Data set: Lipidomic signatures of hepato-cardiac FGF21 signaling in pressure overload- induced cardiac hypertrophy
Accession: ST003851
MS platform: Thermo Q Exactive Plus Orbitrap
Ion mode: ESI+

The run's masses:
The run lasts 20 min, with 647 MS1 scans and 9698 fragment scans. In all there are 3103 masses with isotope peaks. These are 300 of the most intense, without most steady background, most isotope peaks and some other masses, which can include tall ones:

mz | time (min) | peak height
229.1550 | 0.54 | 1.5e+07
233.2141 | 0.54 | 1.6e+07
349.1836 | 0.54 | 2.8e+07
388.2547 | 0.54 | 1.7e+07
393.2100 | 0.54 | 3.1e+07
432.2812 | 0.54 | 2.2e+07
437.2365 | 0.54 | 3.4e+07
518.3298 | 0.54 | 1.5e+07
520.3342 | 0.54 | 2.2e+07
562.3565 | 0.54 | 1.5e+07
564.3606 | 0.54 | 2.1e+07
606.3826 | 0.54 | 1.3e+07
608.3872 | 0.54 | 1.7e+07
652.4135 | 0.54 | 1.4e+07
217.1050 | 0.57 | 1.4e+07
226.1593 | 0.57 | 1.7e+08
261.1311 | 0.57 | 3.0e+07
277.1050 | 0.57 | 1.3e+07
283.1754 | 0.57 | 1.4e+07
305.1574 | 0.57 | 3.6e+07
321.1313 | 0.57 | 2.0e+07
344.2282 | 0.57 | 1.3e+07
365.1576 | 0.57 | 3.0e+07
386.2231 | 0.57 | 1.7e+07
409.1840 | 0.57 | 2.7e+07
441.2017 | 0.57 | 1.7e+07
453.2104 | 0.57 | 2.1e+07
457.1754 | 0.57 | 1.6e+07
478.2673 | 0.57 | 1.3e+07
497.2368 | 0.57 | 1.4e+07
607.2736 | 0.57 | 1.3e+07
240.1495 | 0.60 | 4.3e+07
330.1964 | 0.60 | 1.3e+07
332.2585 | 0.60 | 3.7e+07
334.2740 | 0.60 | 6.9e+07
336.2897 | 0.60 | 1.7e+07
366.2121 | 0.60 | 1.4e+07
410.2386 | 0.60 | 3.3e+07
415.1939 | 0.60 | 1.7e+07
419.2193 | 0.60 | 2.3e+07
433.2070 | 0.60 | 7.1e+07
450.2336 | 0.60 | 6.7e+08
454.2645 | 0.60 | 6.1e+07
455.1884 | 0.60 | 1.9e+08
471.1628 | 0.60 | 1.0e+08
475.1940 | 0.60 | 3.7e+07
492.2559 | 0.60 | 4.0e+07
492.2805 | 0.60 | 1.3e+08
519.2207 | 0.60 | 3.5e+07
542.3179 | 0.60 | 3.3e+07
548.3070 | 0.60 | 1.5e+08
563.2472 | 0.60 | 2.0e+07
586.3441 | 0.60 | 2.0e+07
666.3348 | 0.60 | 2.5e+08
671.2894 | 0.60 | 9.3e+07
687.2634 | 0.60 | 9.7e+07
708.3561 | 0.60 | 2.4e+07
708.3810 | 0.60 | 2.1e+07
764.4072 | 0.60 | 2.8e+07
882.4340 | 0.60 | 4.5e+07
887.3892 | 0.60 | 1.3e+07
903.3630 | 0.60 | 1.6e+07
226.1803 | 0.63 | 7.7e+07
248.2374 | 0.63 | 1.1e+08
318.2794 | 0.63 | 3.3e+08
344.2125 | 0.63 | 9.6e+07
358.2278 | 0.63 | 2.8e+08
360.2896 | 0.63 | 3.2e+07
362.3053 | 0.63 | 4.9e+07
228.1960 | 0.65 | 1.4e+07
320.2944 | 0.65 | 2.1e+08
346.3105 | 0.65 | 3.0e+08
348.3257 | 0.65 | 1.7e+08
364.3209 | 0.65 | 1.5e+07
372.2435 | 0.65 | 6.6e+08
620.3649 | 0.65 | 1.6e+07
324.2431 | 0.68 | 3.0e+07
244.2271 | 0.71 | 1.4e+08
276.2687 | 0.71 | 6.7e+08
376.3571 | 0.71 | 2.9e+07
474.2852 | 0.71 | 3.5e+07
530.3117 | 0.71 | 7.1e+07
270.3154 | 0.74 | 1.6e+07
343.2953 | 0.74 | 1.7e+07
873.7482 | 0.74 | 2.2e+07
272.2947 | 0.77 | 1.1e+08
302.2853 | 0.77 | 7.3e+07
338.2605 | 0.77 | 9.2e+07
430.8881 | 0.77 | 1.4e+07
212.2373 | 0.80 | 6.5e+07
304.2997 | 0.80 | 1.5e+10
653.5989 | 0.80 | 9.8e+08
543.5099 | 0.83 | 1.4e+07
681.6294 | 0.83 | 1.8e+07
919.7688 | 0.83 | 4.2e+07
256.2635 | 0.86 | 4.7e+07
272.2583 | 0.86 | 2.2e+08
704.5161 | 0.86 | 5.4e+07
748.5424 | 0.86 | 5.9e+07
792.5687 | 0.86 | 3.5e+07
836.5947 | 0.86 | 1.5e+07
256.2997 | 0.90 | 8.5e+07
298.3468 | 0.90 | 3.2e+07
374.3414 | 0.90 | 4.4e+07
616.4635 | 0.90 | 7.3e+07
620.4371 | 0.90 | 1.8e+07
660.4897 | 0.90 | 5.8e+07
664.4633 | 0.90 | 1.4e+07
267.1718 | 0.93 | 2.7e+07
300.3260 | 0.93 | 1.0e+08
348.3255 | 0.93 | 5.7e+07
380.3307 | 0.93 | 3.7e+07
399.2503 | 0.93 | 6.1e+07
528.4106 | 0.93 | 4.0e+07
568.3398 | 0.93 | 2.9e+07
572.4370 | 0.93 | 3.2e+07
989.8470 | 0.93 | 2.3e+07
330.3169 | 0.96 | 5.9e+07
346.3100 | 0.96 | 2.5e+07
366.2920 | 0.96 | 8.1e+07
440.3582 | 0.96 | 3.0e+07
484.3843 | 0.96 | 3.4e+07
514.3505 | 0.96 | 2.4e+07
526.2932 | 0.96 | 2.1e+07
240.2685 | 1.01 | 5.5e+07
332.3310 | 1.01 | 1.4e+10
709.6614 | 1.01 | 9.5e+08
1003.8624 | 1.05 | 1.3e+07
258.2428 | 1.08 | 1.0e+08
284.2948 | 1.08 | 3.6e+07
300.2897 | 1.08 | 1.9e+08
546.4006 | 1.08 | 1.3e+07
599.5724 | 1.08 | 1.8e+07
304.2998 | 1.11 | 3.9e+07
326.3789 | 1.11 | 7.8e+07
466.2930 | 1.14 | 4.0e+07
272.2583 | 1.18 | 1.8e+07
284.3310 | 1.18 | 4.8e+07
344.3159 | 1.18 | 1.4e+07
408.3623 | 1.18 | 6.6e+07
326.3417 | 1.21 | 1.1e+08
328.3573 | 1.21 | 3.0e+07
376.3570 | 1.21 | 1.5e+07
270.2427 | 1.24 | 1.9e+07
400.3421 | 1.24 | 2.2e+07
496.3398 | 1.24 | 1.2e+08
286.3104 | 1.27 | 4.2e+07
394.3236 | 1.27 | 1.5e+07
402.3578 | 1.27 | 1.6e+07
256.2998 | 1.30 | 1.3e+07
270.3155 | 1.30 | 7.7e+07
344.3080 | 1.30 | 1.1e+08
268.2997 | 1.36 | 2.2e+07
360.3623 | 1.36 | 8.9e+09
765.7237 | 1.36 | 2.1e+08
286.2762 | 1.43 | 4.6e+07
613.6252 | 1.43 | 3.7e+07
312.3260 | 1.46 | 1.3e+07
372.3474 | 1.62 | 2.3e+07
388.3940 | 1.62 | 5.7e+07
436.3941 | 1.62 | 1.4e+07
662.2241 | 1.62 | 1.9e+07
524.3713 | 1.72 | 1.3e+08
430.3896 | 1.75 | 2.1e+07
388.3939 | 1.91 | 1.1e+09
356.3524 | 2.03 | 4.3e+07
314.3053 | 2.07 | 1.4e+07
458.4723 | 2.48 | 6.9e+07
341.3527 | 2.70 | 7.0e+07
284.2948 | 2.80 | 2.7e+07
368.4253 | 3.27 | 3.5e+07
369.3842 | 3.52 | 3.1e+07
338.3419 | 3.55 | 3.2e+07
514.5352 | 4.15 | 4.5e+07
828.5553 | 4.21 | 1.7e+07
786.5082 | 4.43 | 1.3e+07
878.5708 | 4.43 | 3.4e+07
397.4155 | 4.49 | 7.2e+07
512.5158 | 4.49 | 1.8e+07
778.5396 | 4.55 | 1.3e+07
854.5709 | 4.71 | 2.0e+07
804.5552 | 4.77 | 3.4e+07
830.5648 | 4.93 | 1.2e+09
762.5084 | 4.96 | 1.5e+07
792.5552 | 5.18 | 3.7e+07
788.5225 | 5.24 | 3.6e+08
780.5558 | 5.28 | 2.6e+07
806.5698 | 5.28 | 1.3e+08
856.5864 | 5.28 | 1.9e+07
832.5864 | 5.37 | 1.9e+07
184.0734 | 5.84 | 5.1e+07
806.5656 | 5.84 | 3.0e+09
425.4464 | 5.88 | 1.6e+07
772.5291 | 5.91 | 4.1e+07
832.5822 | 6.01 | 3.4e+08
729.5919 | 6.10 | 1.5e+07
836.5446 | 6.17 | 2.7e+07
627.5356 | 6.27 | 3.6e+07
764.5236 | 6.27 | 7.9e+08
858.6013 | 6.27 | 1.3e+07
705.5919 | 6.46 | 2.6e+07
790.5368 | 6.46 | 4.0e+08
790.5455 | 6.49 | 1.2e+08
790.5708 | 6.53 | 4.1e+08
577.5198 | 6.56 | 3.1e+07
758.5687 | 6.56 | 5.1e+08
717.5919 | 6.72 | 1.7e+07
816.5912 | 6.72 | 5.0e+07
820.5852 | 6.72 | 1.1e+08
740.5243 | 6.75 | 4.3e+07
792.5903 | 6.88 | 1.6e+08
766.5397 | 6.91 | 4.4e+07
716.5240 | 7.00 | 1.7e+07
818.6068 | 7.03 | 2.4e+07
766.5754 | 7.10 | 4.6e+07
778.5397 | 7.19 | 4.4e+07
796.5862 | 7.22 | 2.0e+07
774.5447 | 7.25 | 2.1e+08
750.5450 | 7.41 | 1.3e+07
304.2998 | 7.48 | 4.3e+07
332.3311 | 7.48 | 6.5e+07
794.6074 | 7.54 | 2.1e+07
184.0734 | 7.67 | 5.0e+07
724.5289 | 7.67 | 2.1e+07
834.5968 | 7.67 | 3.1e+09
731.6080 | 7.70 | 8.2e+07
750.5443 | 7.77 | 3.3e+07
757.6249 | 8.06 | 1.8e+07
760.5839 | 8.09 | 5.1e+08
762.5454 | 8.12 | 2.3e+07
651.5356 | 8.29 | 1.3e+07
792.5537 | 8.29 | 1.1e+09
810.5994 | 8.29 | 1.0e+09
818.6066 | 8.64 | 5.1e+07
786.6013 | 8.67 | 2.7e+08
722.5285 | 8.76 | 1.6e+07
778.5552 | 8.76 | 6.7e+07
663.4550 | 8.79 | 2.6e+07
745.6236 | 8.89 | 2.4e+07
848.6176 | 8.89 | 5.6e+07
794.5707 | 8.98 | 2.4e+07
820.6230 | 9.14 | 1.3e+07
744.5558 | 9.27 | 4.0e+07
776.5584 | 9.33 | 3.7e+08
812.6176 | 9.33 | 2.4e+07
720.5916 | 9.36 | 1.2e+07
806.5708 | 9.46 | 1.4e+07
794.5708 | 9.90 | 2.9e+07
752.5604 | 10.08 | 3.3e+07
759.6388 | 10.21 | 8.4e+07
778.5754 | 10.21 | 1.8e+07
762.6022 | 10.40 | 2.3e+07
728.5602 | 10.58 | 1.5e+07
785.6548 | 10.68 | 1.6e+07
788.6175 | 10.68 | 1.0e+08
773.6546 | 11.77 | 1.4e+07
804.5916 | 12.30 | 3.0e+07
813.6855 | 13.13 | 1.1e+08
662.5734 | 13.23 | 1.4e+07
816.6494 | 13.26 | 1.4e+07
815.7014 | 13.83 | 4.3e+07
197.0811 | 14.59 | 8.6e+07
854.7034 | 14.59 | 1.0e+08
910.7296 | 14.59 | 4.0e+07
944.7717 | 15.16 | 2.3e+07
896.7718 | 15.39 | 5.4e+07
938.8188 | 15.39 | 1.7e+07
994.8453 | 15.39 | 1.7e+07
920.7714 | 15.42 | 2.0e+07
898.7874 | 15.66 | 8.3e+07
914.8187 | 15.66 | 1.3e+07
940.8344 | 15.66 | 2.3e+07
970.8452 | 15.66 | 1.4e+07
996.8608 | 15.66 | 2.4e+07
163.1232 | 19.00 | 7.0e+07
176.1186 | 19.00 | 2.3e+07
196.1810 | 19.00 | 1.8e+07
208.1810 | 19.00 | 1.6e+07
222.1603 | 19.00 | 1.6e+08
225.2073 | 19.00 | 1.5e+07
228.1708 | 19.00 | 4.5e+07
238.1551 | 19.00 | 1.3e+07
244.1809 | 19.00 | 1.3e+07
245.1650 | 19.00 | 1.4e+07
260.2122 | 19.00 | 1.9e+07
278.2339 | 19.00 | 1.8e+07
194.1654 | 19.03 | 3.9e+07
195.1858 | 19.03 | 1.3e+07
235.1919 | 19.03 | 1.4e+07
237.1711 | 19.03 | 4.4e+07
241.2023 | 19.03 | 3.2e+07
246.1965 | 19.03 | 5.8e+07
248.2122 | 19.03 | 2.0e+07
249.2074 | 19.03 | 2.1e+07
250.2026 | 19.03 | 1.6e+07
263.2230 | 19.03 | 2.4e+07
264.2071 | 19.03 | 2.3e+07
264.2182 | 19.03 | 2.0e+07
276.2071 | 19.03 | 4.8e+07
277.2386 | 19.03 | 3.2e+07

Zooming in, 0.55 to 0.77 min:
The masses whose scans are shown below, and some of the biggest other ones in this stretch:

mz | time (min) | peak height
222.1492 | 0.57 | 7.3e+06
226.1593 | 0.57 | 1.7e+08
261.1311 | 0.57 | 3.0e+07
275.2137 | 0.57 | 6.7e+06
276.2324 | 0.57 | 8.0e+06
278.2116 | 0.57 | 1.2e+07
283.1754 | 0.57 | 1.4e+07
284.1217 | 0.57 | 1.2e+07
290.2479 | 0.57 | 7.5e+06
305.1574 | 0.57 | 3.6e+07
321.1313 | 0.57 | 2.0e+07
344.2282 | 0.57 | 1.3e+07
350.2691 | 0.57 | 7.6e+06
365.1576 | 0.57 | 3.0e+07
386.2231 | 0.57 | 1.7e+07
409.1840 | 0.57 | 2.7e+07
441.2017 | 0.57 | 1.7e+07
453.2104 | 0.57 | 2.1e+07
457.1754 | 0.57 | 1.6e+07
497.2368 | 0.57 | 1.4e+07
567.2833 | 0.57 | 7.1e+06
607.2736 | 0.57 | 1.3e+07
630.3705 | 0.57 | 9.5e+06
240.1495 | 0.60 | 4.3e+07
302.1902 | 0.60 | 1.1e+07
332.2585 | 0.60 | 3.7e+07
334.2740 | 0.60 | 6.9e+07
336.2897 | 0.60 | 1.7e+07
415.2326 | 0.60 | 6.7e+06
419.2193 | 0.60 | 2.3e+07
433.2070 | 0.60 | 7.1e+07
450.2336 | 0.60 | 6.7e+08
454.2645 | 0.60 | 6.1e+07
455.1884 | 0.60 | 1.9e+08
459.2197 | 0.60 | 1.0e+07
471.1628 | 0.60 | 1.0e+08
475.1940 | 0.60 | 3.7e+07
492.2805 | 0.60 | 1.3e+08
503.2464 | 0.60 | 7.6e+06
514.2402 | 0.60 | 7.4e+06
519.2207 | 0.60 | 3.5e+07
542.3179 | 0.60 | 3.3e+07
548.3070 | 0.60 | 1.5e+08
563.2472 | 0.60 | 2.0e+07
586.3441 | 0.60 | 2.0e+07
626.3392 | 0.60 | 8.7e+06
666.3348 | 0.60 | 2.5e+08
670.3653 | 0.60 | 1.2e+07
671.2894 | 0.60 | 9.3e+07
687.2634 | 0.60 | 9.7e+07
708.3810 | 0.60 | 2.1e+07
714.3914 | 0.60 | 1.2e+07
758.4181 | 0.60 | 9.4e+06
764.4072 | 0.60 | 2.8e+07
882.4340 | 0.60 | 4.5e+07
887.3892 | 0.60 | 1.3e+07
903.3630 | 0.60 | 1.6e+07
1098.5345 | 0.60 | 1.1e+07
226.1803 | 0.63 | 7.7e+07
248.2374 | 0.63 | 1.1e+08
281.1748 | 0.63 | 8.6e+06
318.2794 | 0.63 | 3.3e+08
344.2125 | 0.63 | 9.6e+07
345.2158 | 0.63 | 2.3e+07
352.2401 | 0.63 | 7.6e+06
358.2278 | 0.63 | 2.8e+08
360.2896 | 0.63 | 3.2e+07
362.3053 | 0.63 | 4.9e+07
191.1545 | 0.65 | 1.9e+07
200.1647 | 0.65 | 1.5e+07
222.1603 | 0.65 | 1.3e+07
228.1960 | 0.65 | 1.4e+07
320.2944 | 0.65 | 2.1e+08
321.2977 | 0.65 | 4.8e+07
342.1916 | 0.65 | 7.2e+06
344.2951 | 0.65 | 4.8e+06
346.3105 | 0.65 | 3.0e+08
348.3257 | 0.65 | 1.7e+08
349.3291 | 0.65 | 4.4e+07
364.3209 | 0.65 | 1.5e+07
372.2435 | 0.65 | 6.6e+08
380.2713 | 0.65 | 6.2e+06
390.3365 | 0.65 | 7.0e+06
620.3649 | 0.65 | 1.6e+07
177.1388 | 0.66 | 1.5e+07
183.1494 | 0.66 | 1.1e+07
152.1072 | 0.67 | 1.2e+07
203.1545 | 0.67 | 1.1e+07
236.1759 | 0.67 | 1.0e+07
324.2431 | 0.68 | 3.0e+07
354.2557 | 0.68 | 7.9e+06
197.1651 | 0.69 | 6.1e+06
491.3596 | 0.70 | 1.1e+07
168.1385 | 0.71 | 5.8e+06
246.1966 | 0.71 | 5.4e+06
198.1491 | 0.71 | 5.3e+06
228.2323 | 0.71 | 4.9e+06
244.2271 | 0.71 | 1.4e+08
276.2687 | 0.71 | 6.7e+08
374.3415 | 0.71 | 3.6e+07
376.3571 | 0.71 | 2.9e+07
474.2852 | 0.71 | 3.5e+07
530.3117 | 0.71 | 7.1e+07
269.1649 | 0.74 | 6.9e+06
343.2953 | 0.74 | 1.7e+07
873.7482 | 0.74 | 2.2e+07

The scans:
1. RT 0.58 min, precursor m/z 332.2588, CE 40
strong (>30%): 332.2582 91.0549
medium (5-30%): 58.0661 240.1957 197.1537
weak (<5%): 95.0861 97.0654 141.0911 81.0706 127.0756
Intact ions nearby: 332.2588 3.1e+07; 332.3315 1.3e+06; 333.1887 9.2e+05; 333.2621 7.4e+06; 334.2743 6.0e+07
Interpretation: Ion formula C21H34NO2+; adduct and structure open.
Peaks: 332.2582 C21H34NO2+ precursor; 197.1537 C12H21O2+ loss of C9H13N; 141.0911 C8H13O2+ loss of C13H21N; 127.0756 C7H11O2+; 97.0654 C6H9O+; 95.0861 C7H11+; 91.0549 C7H7+; 81.0706 C6H9+; 58.0661 C3H8N+

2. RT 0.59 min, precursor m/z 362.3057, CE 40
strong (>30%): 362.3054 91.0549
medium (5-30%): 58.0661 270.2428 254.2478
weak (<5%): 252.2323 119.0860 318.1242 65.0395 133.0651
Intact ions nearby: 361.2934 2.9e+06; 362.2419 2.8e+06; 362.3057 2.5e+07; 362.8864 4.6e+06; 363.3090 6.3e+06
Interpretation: Ion formula C23H40NO2+; adduct and structure open.
Peaks: 362.3054 C23H40NO2+ precursor; 270.2428 C16H32NO2+ loss of C7H8; 91.0549 C7H7+; 58.0661 C3H8N+

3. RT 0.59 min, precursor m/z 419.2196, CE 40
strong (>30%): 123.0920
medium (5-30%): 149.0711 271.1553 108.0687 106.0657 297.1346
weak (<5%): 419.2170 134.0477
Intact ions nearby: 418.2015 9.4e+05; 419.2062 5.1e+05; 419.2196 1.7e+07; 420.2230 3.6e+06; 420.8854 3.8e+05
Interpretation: Tentatively Cc1ccc(NC(=O)NC(C)c2ccccn2)cc1NC(=O)NC(C)c1ccccn1 or a related isomer (C23H26N6O2, [M+H]+).
Peaks: 419.2170 C23H27N6O2+ precursor; 297.1346 C16H17N4O2+ loss of C7H10N2; 149.0711 C8H9N2O+; 123.0920 C7H11N2+; 108.0687 C6H8N2+•; 106.0657 C7H8N+

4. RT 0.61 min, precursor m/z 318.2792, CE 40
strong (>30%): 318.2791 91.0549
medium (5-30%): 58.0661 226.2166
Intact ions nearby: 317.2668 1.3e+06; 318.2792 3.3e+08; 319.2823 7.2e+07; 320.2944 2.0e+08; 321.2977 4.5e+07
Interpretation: C21H36NO+; most likely C21H36NO as [M]+. No structure assigned.
Peaks: 318.2791 C21H36NO+ precursor; 226.2166 C14H28NO+ loss of C7H8; 91.0549 C7H7+; 58.0661 C3H8N+
Ranked candidates for C21H36NO [M]+: CC(=O)CCCCCCCCCC[N+](C)(C)Cc1ccccc1 (in silico) 0.22; none of these 0.78

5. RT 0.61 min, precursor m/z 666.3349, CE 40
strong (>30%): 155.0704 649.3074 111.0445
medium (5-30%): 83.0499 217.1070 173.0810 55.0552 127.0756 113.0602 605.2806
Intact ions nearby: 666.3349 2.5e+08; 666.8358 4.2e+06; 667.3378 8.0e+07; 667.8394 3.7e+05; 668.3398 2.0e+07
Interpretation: C30H52NO15+; most likely C30H48O15 as [M+NH4]+. No structure assigned.
Peaks: 649.3074 C30H49O15+ loss of NH3; 605.2806 C28H45O14+ loss of C2H7NO; 173.0810 C8H13O4+; 155.0704 C8H11O3+; 127.0756 C7H11O2+; 113.0602 C6H9O2+; 111.0445 C6H7O2+; 83.0499 C5H7O+; 55.0552 C4H7+
Ranked candidates for C30H48O15 [M+NH4]+: O=C1CCCCC(=O)OCCOCCOC(=O)CCCCC(=O)OCCOCCOC(=O)CCCCC(=O)OCCOCCO1 (in silico) 0.21; none of these 0.79

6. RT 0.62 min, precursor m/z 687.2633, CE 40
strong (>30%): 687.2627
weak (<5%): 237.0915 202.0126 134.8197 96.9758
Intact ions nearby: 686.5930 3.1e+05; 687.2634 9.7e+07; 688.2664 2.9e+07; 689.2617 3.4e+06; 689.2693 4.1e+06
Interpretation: Comes out with scan 5, and together they fit one molecule, C30H48O15, as [M+NH4]+ there and [M+K]+ here. That would make the ion C30H48KO15+.
Peaks: 687.2627 C30H48KO15+ precursor; 237.0915 C16H13O2+; 202.0126 C7H6O7+•

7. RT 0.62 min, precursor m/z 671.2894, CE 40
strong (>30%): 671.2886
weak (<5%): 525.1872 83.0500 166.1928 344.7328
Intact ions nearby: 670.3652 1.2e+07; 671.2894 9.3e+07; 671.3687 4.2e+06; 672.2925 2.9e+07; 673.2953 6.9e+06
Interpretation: Comes out with scan 5, and the two masses fit one molecule, C30H48O15, as [M+NH4]+ there and [M+Na]+ here. So this ion is probably C30H48NaO15+.
Peaks: 671.2886 C30H48NaO15+ precursor; 525.1872 C21H33O15+ loss of C9H15Na; 83.0500 C5H7O+

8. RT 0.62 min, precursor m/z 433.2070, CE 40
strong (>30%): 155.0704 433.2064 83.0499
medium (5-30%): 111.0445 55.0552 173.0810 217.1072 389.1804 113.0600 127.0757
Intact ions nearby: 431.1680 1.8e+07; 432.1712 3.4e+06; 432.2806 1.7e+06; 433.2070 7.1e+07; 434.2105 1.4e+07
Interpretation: Ion formula C20H33O10+; adduct and structure open. Likely class: Carboxylic acids and derivatives.
Peaks: 433.2064 C20H33O10+ precursor; 217.1072 C10H17O5+; 173.0810 C8H13O4+; 155.0704 C8H11O3+; 127.0757 C7H11O2+; 113.0600 C6H9O2+; 111.0445 C6H7O2+; 83.0499 C5H7O+; 55.0552 C4H7+

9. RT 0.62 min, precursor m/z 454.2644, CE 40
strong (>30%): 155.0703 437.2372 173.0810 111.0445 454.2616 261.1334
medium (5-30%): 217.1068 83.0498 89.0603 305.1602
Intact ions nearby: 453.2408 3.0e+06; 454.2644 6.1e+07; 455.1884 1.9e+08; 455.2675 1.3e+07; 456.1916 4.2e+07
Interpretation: C20H40NO10+; most likely C20H36O10 as [M+NH4]+. No structure assigned.
Peaks: 305.1602 C14H25O7+ loss of C6H15NO3; 261.1334 C12H21O6+ loss of C8H19NO4; 173.0810 C8H13O4+; 155.0703 C8H11O3+; 111.0445 C6H7O2+; 89.0603 C4H9O2+; 83.0498 C5H7O+
Ranked candidates for C20H36O10 [M+NH4]+: O=C1CCCCC(=O)OCCOCCOCCOCCOCCOCCOCCO1 (in silico) 0.15; none of these 0.85

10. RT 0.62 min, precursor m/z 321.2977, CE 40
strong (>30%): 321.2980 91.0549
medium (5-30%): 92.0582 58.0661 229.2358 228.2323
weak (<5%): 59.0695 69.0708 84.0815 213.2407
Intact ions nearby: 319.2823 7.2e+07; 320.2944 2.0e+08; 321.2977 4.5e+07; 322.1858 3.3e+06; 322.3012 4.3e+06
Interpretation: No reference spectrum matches. No formula scored well. Low-mass fragments fit 91.0549 C7H7+, 58.0661 C3H8N+. Possible markers: 91.0549 (benzyl or tropylium).

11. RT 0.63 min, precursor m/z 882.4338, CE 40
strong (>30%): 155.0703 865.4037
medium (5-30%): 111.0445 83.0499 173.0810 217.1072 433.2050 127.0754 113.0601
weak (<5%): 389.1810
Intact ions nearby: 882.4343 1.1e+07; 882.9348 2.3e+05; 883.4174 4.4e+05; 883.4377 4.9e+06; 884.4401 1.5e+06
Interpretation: Appears at about the same time as scan 8, and together they fit one molecule, C20H32O10, as [M+H]+ there and [2M+NH4]+ here. That would make the ion C40H68NO20+.
Peaks: 433.2050 C27H29O5+; 389.1810 C18H29O9+; 217.1072 C10H17O5+; 173.0810 C8H13O4+; 155.0703 C8H11O3+; 127.0754 C7H11O2+; 113.0601 C6H9O2+; 111.0445 C6H7O2+; 83.0499 C5H7O+

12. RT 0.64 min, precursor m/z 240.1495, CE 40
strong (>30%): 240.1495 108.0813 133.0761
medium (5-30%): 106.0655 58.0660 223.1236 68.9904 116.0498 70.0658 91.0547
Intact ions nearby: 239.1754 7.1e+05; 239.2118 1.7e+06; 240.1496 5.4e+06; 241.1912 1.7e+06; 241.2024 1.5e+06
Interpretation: C15H17N3, [M+H]+: Ditolylguanidine or an isomer (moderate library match). Cc1ccccc1NC(=N)Nc1ccccc1C.
Peaks: 240.1495 C15H18N3+ precursor; 223.1236 C15H15N2+ loss of NH3; 133.0761 C8H9N2+ loss of C7H9N; 116.0498 C8H6N+ loss of C7H12N2; 108.0813 C7H10N+ loss of C8H8N2; 106.0655 C7H8N+ loss of C8H10N2; 91.0547 C7H7+ loss of C8H11N3

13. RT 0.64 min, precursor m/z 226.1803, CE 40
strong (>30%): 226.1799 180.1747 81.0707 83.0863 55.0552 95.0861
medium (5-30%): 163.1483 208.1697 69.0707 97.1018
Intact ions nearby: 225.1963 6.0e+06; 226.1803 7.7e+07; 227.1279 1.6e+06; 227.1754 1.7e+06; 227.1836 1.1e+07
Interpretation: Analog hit: FA 13:1;O2 | [M+H-H2O]+ | delta -0.9840 | +HN -O. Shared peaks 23, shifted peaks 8. That gives C13H24NO2+. Probably O replaced by NH (such as acid to amide); the site is not known. Treat the relationship as a lead only.
Peaks: 226.1799 C13H24NO2+ precursor; 180.1747 C12H22N+ loss of CH2O2; 163.1483 C12H19+ loss of CH5NO2; 97.1018 C7H13+ loss of C6H11NO2; 95.0861 C7H11+ loss of C6H13NO2; 83.0863 C6H11+ loss of C7H13NO2; 81.0707 C6H9+ loss of C7H15NO2; 69.0707 C5H9+ loss of C8H15NO2; 55.0552 C4H7+ loss of C9H17NO2

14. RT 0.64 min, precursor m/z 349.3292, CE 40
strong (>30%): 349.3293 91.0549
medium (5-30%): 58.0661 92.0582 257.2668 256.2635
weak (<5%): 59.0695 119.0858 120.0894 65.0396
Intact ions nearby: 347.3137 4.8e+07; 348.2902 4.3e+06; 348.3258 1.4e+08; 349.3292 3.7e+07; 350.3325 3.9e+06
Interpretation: Tentative composition C23H42NO+. What was isolated is the M+1 isotope of that ion.

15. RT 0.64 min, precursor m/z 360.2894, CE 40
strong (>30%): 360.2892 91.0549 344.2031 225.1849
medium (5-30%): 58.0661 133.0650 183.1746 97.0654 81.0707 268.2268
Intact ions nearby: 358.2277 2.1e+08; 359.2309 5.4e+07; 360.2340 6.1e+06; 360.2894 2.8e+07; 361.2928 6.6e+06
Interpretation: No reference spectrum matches. No formula scored well. Low-mass fragments fit 97.0654 C6H9O+, 91.0549 C7H7+, 81.0707 C6H9+, 58.0661 C3H8N+. Possible markers: 91.0549 (benzyl or tropylium).

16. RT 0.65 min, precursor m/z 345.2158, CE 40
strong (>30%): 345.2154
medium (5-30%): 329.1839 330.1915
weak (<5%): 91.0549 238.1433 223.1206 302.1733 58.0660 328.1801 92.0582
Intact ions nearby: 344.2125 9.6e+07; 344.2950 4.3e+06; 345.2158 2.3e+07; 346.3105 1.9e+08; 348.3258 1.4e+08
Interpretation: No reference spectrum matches. No formula scored well. Low-mass fragments fit 91.0549 C7H7+, 58.0660 C3H8N+. Possible markers: 91.0549 (benzyl or tropylium).

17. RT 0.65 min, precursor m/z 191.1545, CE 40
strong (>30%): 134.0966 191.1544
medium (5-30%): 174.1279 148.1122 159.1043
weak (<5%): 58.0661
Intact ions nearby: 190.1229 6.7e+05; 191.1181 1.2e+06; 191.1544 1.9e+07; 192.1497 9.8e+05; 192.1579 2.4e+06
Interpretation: Ion formula C12H19N2+; adduct and structure open.
Peaks: 191.1544 C12H19N2+ precursor; 174.1279 C12H16N+ loss of NH3; 148.1122 C10H14N+ loss of C2H5N

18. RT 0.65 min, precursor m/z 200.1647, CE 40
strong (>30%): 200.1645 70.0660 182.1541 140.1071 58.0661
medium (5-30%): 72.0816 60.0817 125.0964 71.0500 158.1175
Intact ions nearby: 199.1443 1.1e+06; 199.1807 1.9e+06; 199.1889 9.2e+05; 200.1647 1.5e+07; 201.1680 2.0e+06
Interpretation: Ion formula C11H22NO2+; adduct and structure open.
Peaks: 200.1645 C11H22NO2+ precursor; 182.1541 C11H20NO+ loss of H2O; 158.1175 C8H16NO2+ loss of C3H6; 140.1071 C8H14NO+ loss of C3H8O; 125.0964 C8H13O+ loss of C3H9NO; 72.0816 C4H10N+ loss of C7H12O2; 71.0500 C4H7O+ loss of C7H15NO; 70.0660 C4H8N+ loss of C7H14O2; 60.0817 C3H10N+ loss of C8H12O2; 58.0661 C3H8N+ loss of C8H14O2

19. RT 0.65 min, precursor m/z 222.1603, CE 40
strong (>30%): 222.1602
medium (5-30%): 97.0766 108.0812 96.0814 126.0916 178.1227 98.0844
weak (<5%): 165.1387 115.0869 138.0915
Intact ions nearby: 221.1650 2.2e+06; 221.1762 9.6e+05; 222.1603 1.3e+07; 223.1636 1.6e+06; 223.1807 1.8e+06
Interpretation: Tentative composition C12H20N3O+.
Peaks: 222.1602 C12H20N3O+ precursor; 178.1227 C11H16NO+ loss of CH4N2; 165.1387 C10H17N2+ loss of C2H3NO; 138.0915 C8H12NO+ loss of C4H8N2; 126.0916 C7H12NO+ loss of C5H8N2; 115.0869 C5H11N2O+ loss of C7H9N; 108.0812 C7H10N+ loss of C5H10N2O; 97.0766 C5H9N2+ loss of C7H11NO; 96.0814 C6H10N+ loss of C6H10N2O

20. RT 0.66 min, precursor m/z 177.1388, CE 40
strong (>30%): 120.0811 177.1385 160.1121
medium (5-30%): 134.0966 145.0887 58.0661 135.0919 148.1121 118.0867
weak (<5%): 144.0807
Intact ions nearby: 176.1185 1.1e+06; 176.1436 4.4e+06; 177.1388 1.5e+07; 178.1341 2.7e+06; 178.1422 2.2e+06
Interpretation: Ion formula C11H17N2+; adduct and structure open.
Peaks: 177.1385 C11H17N2+ precursor; 160.1121 C11H14N+ loss of NH3; 148.1121 C10H14N+ loss of CH3N; 145.0887 C10H11N+•; 120.0811 C8H10N+ loss of C3H7N; 58.0661 C3H8N+ loss of C8H9N

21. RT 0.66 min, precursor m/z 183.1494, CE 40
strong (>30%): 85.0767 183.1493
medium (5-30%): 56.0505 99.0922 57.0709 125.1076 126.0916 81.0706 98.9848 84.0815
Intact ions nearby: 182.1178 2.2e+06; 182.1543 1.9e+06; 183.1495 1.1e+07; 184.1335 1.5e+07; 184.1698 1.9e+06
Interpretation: Ion formula C10H19N2O+; adduct and structure open.
Peaks: 183.1493 C10H19N2O+ precursor; 126.0916 C7H12NO+ loss of C3H7N; 125.1076 C7H13N2+ loss of C3H6O; 99.0922 C5H11N2+ loss of C5H8O; 85.0767 C4H9N2+ loss of C6H10O; 84.0815 C5H10N+ loss of C5H9NO; 81.0706 C6H9+ loss of C4H10N2O; 57.0709 C4H9+ loss of C6H10N2O; 56.0505 C3H6N+ loss of C7H13NO

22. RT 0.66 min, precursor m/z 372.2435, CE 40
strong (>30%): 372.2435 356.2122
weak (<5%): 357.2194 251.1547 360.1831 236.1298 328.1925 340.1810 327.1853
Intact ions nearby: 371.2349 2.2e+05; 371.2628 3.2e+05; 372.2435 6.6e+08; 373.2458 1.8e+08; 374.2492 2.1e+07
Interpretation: [M]+ of Gentian violet cation (C25H30N3); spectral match. CN(C)c1ccc(C(=C2C=CC(=[N+](C)C)C=C2)c2ccc(N(C)C)cc2)cc1.
Peaks: 372.2435 C25H30N3+ precursor; 356.2122 C24H26N3+ loss of CH4; 251.1547 C17H19N2+ loss of C8H11N

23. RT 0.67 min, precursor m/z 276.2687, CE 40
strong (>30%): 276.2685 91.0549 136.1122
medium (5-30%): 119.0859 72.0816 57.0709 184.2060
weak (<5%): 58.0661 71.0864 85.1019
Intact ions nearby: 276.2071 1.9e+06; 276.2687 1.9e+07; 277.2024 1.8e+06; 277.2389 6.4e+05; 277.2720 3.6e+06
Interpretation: Ion formula C19H34N+; adduct and structure open. Likely class: Benzene and substituted derivatives.
Peaks: 276.2685 C19H34N+ precursor; 184.2060 C12H26N+ loss of C7H8; 136.1122 C9H14N+ loss of C10H20; 119.0859 C9H11+ loss of C10H23N; 91.0549 C7H7+ loss of C12H27N; 72.0816 C4H10N+; 57.0709 C4H9+

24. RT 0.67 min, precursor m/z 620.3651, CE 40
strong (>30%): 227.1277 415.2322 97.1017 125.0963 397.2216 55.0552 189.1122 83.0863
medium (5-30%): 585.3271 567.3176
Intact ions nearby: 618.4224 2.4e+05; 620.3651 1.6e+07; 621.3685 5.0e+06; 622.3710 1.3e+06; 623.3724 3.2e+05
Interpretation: Ion formula C30H54NO12+; adduct and structure open.
Peaks: 585.3271 C30H49O11+ loss of H2O + NH3; 567.3176 C30H47O10+ loss of 2 H2O + NH3; 189.1122 C9H17O4+; 125.0963 C8H13O+; 97.1017 C7H13+; 83.0863 C6H11+; 55.0552 C4H7+

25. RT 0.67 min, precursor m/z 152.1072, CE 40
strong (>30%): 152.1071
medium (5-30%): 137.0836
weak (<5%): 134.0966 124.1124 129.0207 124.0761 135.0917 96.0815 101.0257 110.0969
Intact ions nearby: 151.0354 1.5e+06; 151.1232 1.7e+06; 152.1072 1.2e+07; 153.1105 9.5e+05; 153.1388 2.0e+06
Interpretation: C9H14NO+; most likely C9H13NO as [M+H]+. No structure assigned.
Peaks: 152.1071 C9H14NO+ precursor; 137.0836 C8H11NO+•; 124.1124 C8H14N+ loss of CO; 124.0761 C7H10NO+ loss of C2H4; 110.0969 C7H12N+ loss of C2H2O; 96.0815 C6H10N+ loss of C3H4O

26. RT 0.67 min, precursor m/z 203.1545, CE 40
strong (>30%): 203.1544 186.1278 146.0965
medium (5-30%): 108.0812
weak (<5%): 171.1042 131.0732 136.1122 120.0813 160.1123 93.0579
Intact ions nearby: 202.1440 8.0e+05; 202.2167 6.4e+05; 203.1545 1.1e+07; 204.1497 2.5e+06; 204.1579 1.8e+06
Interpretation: Ion formula C13H19N2+; adduct and structure open.
Peaks: 203.1544 C13H19N2+ precursor; 186.1278 C13H16N+ loss of NH3; 171.1042 C12H13N+•; 160.1123 C11H14N+ loss of C2H5N; 146.0965 C10H12N+ loss of C3H7N; 136.1122 C9H14N+ loss of C4H5N; 120.0813 C8H10N+ loss of C5H9N; 108.0812 C7H10N+ loss of C6H9N

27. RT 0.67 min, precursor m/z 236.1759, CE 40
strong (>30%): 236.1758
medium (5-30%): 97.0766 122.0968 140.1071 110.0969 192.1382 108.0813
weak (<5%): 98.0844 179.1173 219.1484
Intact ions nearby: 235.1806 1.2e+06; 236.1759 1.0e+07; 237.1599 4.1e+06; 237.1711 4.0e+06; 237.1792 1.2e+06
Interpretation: Ion formula C13H22N3O+; adduct and structure open. This ion alone may not settle the call.
Peaks: 236.1758 C13H22N3O+ precursor; 140.1071 C8H14NO+ loss of C5H8N2; 110.0969 C7H12N+ loss of C6H10N2O; 108.0813 C7H10N+ loss of C6H12N2O; 97.0766 C5H9N2+ loss of C8H13NO

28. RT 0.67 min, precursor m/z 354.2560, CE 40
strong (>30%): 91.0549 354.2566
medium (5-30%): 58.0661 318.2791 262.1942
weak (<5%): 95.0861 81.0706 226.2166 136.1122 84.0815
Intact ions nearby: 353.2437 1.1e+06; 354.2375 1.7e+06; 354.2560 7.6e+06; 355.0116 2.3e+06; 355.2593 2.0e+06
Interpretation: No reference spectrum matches. Formula candidates: C21H37ClNO+ 0.13. Low-mass fragments fit 91.0549 C7H7+, 58.0661 C3H8N+. Possible markers: 91.0549 (benzyl or tropylium).

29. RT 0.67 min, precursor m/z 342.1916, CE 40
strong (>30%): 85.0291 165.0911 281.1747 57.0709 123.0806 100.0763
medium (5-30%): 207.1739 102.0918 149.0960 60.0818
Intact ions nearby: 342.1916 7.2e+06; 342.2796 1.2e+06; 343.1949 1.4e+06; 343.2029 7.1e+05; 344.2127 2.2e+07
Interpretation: Lipid: CAR 10:3;O2 (C17H27NO6, [M+H]+).
Peaks: 165.0911 C10H13O2+ loss of C7H15NO4; 149.0960 C10H13O+ loss of C7H15NO5; 123.0806 C8H11O+; 102.0918 C5H12NO+; 100.0763 C5H10NO+; 85.0291 C4H5O2+; 60.0818 C3H10N+; 57.0709 C4H9+

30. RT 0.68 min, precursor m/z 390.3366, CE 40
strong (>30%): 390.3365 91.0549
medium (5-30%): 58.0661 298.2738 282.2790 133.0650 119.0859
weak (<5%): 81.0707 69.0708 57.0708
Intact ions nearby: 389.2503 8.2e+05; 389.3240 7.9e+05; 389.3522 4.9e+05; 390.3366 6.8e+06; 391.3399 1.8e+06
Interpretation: C25H44NO2+; most likely C25H44NO2 as [M]+. No structure assigned. Likely class: Benzene and substituted derivatives.
Peaks: 390.3365 C25H44NO2+ precursor; 133.0650 C9H9O+; 119.0859 C9H11+; 91.0549 C7H7+; 81.0707 C6H9+; 58.0661 C3H8N+
Ranked candidates for C25H44NO2 [M]+: C[N+](C)(CCCCCCCCCCCCCCCC(=O)O)Cc1ccccc1 (in silico) 0.20; COC(=O)CCCCCCCCCCCCCC[N+](C)(C)Cc1ccccc1 (in silico) 0.03; none of these 0.77

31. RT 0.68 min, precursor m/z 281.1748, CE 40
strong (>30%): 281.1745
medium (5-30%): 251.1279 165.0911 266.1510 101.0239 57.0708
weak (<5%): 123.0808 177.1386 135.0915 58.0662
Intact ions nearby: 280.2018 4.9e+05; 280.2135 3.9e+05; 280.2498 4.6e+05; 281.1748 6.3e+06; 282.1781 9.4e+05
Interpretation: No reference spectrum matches. No formula scored well. Low-mass fragments fit 101.0239 C4H5O3+, 58.0662 C3H8N+, 57.0708 C4H9+.

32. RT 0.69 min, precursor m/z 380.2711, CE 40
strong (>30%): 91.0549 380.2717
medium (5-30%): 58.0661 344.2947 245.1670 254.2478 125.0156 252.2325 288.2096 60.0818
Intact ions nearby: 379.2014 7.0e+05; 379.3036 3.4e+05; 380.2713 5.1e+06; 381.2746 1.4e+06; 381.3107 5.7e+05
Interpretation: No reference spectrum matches. Formula candidates: C23H39ClNO+ 0.25. Losses from the precursor: HCl to 344.2947. Low-mass fragments fit 91.0549 C7H7+, 60.0818 C3H10N+, 58.0661 C3H8N+. Possible markers: 91.0549 (benzyl or tropylium).

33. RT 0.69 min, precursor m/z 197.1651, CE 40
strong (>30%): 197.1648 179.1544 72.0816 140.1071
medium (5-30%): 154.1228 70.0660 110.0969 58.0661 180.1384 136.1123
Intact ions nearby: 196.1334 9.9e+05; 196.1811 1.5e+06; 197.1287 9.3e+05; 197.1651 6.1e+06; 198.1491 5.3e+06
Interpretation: Ion formula C11H21N2O+; adduct and structure open.
Peaks: 197.1648 C11H21N2O+ precursor; 180.1384 C11H18NO+ loss of NH3; 179.1544 C11H19N2+ loss of H2O; 154.1228 C9H16NO+ loss of C2H5N; 140.1071 C8H14NO+ loss of C3H7N; 136.1123 C9H14N+ loss of C2H7NO; 110.0969 C7H12N+ loss of C4H9NO; 72.0816 C4H10N+ loss of C7H11NO; 70.0660 C4H8N+ loss of C7H13NO; 58.0661 C3H8N+ loss of C8H13NO

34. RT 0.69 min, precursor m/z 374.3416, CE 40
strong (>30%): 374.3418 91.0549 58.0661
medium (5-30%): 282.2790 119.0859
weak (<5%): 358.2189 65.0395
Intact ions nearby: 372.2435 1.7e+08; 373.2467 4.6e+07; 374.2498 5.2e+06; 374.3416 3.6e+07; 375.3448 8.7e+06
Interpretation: C25H44NO+; most likely C25H44NO as [M]+. No structure assigned.
Peaks: 374.3418 C25H44NO+ precursor; 119.0859 C9H11+; 91.0549 C7H7+; 58.0661 C3H8N+
Ranked candidates for C25H44NO [M]+: benzyl-hexadecanoyl-dimethylazanium, CCCCCCCCCCCCCCCC(=O)[N+](C)(C)Cc1ccccc1 0.16; CC(=O)CCCCCCCCCCCCCC[N+](C)(C)Cc1ccccc1 (in silico) 0.14; none of these 0.70

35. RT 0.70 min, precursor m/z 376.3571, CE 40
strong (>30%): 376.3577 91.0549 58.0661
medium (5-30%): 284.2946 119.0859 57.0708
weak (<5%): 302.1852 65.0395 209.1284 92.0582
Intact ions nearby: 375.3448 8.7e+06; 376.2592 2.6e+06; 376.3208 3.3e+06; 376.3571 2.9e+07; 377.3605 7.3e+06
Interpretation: C25H46NO+; most likely C25H46NO as [M]+. No structure assigned.
Peaks: 376.3577 C25H46NO+ precursor; 119.0859 C9H11+; 91.0549 C7H7+; 58.0661 C3H8N+; 57.0708 C4H9+
Ranked candidates for C25H46NO [M]+: C[N+](C)(CCCCCCCCCCCCCCCCO)Cc1ccccc1 (in silico) 0.18; none of these 0.82

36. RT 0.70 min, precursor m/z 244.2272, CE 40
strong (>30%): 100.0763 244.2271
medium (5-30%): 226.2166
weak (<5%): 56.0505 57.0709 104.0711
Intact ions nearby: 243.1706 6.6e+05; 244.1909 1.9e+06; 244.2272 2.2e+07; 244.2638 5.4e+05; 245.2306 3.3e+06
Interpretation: Ion formula C14H30NO2+; adduct and structure open.
Peaks: 244.2271 C14H30NO2+ precursor; 226.2166 C14H28NO+ loss of H2O; 100.0763 C5H10NO+ loss of C9H20O

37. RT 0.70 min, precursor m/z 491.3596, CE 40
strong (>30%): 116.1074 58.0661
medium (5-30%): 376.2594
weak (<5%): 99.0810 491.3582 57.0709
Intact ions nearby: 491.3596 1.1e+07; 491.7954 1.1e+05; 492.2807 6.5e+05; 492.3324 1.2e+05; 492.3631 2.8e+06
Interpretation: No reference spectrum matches. Formula candidates: C27H47N4O4+ 0.44. Low-mass fragments fit 58.0661 C3H8N+.

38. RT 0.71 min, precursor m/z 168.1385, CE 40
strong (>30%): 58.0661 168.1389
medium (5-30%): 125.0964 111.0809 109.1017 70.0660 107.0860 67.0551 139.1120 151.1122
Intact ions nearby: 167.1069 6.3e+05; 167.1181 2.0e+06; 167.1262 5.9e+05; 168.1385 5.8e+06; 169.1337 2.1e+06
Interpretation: Ion formula C10H18NO+; adduct and structure open.
Peaks: 168.1389 C10H18NO+ precursor; 151.1122 C10H15O+ loss of NH3; 139.1120 C9H15O+ loss of CH3N; 125.0964 C8H13O+ loss of C2H5N; 111.0809 C7H11O+ loss of C3H7N; 109.1017 C8H13+ loss of C2H5NO; 107.0860 C8H11+ loss of C2H7NO; 70.0660 C4H8N+ loss of C6H10O; 67.0551 C5H7+ loss of C5H11NO; 58.0661 C3H8N+ loss of C7H10O

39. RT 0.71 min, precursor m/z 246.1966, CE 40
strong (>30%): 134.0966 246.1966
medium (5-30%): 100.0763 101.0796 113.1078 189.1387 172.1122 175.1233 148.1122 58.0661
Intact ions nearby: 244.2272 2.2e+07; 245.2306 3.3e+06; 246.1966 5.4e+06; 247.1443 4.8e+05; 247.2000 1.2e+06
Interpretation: Formula only (level 4): C15H23N3, [M+H]+.
Peaks: 246.1966 C15H24N3+ precursor; 189.1387 C12H17N2+ loss of C3H7N; 175.1233 C11H15N2+ loss of C4H9N; 172.1122 C12H14N+ loss of C3H10N2; 148.1122 C10H14N+ loss of C5H10N2; 113.1078 C6H13N2+ loss of C9H11N; 58.0661 C3H8N+ loss of C12H16N2

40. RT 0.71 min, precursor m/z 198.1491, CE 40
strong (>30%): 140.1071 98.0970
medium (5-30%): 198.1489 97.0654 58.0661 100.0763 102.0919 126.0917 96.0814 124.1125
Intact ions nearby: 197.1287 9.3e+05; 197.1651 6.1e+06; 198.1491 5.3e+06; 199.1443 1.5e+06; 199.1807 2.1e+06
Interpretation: Ion formula C11H20NO2+; adduct and structure open.
Peaks: 198.1489 C11H20NO2+ precursor; 140.1071 C8H14NO+ loss of C3H6O; 126.0917 C7H12NO+ loss of C4H8O; 124.1125 C8H14N+ loss of C3H6O2; 102.0919 C5H12NO+ loss of C6H8O; 100.0763 C5H10NO+ loss of C6H10O; 98.0970 C6H12N+ loss of C5H8O2; 97.0654 C6H9O+ loss of C5H11NO; 96.0814 C6H10N+ loss of C5H10O2; 58.0661 C3H8N+ loss of C8H12O2

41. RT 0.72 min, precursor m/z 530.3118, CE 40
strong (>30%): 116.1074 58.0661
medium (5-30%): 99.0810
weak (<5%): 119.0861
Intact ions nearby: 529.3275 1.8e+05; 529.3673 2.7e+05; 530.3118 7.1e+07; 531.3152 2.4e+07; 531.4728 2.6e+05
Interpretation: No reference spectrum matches. Formula candidates: C30H44NO7+ 0.79. Under C30H44NO7+: assigned product ions: 116.1074 C6H14NO+, 99.0810 C6H11O+, 58.0661 C3H8N+.

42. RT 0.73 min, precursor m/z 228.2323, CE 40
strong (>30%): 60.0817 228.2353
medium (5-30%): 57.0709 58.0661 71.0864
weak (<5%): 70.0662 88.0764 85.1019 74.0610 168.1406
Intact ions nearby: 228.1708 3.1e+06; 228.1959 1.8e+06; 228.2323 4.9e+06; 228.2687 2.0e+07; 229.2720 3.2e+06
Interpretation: Tentative composition C14H30NO+. The spectrum may be mixed.
Peaks: 228.2353 C14H30NO+ precursor; 71.0864 C5H11+ loss of C9H19NO; 60.0817 C3H10N+ loss of C11H20O; 58.0661 C3H8N+ loss of C11H22O; 57.0709 C4H9+ loss of C10H21NO

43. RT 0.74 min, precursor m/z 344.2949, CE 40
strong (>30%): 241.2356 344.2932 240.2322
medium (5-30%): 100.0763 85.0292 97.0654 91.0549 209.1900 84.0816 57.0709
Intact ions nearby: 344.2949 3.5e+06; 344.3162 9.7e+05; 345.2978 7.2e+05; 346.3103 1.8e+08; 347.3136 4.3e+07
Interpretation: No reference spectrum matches. No formula scored well. Low-mass fragments fit 100.0763 C5H10NO+, 97.0654 C6H9O+, 91.0549 C7H7+, 85.0292 C4H5O2+, 84.0816 C5H10N+, 57.0709 C4H9+. Possible markers: 91.0549 (benzyl or tropylium), 84.0816 (lysine or pipecolate immonium).

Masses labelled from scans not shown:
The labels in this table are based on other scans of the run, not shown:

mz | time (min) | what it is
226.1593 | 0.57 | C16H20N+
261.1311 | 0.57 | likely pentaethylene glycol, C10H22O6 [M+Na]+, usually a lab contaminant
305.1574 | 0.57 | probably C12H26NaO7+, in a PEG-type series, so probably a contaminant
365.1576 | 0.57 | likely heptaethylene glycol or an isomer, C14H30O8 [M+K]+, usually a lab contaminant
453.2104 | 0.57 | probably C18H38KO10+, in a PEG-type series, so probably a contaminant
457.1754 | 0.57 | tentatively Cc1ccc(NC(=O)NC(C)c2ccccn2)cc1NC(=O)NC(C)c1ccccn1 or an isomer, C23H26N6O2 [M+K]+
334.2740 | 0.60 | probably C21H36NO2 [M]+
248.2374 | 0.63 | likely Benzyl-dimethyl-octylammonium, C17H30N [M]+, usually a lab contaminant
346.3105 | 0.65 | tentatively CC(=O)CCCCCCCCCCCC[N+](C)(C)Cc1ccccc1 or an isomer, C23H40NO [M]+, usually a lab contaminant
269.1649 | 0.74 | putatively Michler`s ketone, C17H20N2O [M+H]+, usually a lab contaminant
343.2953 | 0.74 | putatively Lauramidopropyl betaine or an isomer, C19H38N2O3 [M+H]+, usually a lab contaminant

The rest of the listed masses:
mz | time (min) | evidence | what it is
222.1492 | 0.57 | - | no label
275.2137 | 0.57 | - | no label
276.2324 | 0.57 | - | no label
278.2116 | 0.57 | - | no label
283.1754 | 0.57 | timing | probably [M+H]+ of the molecule that gives 305.1574 (C12H26O7), in a PEG-type series, so probably a contaminant
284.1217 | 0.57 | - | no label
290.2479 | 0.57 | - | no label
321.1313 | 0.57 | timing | probably [M+K]+ of the molecule that gives 305.1574 (C12H26O7), in a PEG-type series, so probably a contaminant
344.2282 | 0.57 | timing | probably [M+NH4]+ of the molecule that gives 365.1576 (likely heptaethylene glycol or an isomer), usually a lab contaminant
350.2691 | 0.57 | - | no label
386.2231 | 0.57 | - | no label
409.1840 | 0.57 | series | likely a PEG-type polymer or detergent, in a series with steps of C2H4O
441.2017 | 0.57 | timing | probably [M+Na]+ of the molecule that gives 457.1754 (C23H26N6O2)
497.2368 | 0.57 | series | likely a PEG-type polymer or detergent, in a series with steps of C2H4O
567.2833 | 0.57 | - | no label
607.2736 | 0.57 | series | likely a PEG-type polymer or detergent, in a series with steps of C2H4O
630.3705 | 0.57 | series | likely a PEG-type polymer or detergent, in a series with steps of C2H4O
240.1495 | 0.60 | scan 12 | tentatively Ditolylguanidine or an isomer, C15H17N3 [M+H]+, usually a lab contaminant
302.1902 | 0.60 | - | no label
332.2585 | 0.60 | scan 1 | C21H34NO2+
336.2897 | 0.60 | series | likely a PEG-type polymer or detergent, in a series with steps of C2H4O
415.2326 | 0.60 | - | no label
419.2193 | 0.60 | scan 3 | tentatively Cc1ccc(NC(=O)NC(C)c2ccccn2)cc1NC(=O)NC(C)c1ccccn1 or an isomer, C23H26N6O2 [M+H]+
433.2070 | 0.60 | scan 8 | C20H33O10+, which with 455.1884, 450.2336 and 471.1628 fits [M+H]+ of C20H32O10
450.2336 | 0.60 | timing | probably [M+NH4]+ of the molecule that gives 433.2070 (C20H32O10)
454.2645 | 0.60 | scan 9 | probably C20H36O10 [M+NH4]+
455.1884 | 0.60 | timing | probably [M+Na]+ of the molecule that gives 433.2070 (C20H32O10)
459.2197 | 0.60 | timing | probably [M+Na]+ of the molecule that gives 454.2645 (C20H36O10)
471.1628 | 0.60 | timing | probably [M+K]+ of the molecule that gives 433.2070 (C20H32O10)
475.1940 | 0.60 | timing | probably [M+K]+ of the molecule that gives 454.2645 (C20H36O10)
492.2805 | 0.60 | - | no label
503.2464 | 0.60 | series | likely a PEG-type polymer or detergent, in a series with steps of C2H4O
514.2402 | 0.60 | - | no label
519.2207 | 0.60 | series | likely a PEG-type polymer or detergent, in a series with steps of C2H4O
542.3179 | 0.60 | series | likely a PEG-type polymer or detergent, in a series with steps of C2H4O
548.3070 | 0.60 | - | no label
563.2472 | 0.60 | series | likely a PEG-type polymer or detergent, in a series with steps of C2H4O
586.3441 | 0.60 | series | likely a PEG-type polymer or detergent, in a series with steps of C2H4O
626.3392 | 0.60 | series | likely a PEG-type polymer or detergent, in a series with steps of C2H4O
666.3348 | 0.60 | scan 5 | probably C30H48O15 [M+NH4]+
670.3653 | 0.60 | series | likely a PEG-type polymer or detergent, in a series with steps of C2H4O
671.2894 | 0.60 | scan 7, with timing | probably [M+Na]+ of the molecule that gives 666.3348 (C30H48O15)
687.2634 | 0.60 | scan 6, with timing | probably [M+K]+ of the molecule that gives 666.3348 (C30H48O15)
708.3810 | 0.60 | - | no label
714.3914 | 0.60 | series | likely a PEG-type polymer or detergent, in a series with steps of C2H4O
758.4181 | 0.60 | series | likely a PEG-type polymer or detergent, in a series with steps of C2H4O
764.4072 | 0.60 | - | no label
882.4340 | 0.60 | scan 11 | probably C40H64O20 [M+NH4]+
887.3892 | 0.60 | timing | probably [M+Na]+ of the molecule that gives 882.4340 (C40H64O20)
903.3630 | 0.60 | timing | probably [M+K]+ of the molecule that gives 882.4340 (C40H64O20)
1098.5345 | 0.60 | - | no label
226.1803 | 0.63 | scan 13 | C13H24NO2+
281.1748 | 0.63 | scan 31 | no label
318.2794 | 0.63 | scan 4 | probably C21H36NO [M]+
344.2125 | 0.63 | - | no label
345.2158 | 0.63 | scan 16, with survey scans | probably an isotope peak of 344.2125
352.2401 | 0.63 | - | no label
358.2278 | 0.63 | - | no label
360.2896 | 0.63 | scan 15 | no label
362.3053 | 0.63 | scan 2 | C23H40NO2+
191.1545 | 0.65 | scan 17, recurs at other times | C12H19N2+ (perhaps background, or a peak's tail)
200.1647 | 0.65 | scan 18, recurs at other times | C11H22NO2+ (perhaps background, or a peak's tail)
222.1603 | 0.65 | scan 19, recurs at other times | tentatively C12H20N3O+ (perhaps background, or a peak's tail)
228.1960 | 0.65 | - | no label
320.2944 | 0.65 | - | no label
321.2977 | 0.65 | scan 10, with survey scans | probably an isotope peak of 320.2944
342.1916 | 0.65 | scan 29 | CAR 10:3;O2, C17H27NO6 [M+H]+
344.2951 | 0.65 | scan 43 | no label
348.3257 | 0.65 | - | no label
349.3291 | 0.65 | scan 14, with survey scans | probably an isotope peak of 348.3257
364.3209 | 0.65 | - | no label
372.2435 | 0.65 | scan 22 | putatively Gentian violet cation, C25H30N3 [M]+, usually a lab contaminant
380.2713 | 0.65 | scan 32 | no label
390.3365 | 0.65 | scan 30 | probably C25H44NO2 [M]+
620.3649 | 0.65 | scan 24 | C30H54NO12+
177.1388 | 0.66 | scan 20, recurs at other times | C11H17N2+ (perhaps background, or a peak's tail)
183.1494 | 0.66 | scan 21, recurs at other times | C10H19N2O+ (perhaps background, or a peak's tail)
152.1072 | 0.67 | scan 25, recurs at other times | probably C9H13NO [M+H]+ (perhaps background, or a peak's tail)
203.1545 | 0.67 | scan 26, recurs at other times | C13H19N2+ (perhaps background, or a peak's tail)
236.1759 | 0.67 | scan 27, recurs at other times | probably C13H22N3O+ (perhaps background, or a peak's tail)
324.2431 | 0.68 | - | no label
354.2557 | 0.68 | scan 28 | no label
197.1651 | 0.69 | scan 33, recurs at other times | C11H21N2O+ (perhaps background, or a peak's tail)
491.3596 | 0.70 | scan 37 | no label
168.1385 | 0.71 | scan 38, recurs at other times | C10H18NO+ (perhaps background, or a peak's tail)
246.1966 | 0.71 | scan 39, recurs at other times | probably C15H23N3 [M+H]+ (perhaps background, or a peak's tail)
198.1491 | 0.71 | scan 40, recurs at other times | C11H20NO2+ (perhaps background, or a peak's tail)
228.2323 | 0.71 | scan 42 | tentatively C14H30NO+ (the spectrum may be mixed)
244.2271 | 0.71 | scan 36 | C14H30NO2+
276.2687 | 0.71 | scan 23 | C19H34N+
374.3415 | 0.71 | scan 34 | probably C25H44NO [M]+
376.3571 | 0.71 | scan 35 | probably C25H46NO [M]+
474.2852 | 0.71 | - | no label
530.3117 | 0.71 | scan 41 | no label
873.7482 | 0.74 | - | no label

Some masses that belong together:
- At 0.57 min, 2 masses probably come from one molecule, likely heptaethylene glycol or an isomer (C14H30O8), usually a lab contaminant: 365.1576 [M+K]+ and 344.2282 [M+NH4]+.
- At 0.57 min, 2 masses probably come from one molecule, tentatively Cc1ccc(NC(=O)NC(C)c2ccccn2)cc1NC(=O)NC(C)c1ccccn1 or an isomer (C23H26N6O2): 457.1754 [M+K]+ and 441.2017 [M+Na]+.
- At 0.57 min, 3 masses probably come from one molecule, C12H26O7, in a PEG-type series, so probably a contaminant: 305.1574 [M+Na]+, 283.1754 [M+H]+ and 321.1313 [M+K]+.
- At 0.60 min, 3 masses probably come from one molecule, C30H48O15: 666.3348 [M+NH4]+, 671.2894 [M+Na]+ and 687.2634 [M+K]+.
- At 0.60 min, 3 masses probably come from one molecule, C20H36O10: 454.2645 [M+NH4]+, 459.2197 [M+Na]+ and 475.1940 [M+K]+.
- At 0.60 min, 3 masses probably come from one molecule, C40H64O20: 882.4340 [M+NH4]+, 887.3892 [M+Na]+ and 903.3630 [M+K]+.
- At 0.60 min, 4 masses probably come from one molecule, C20H32O10: 433.2070 [M+H]+, 455.1884 [M+Na]+, 450.2336 [M+NH4]+ and 471.1628 [M+K]+.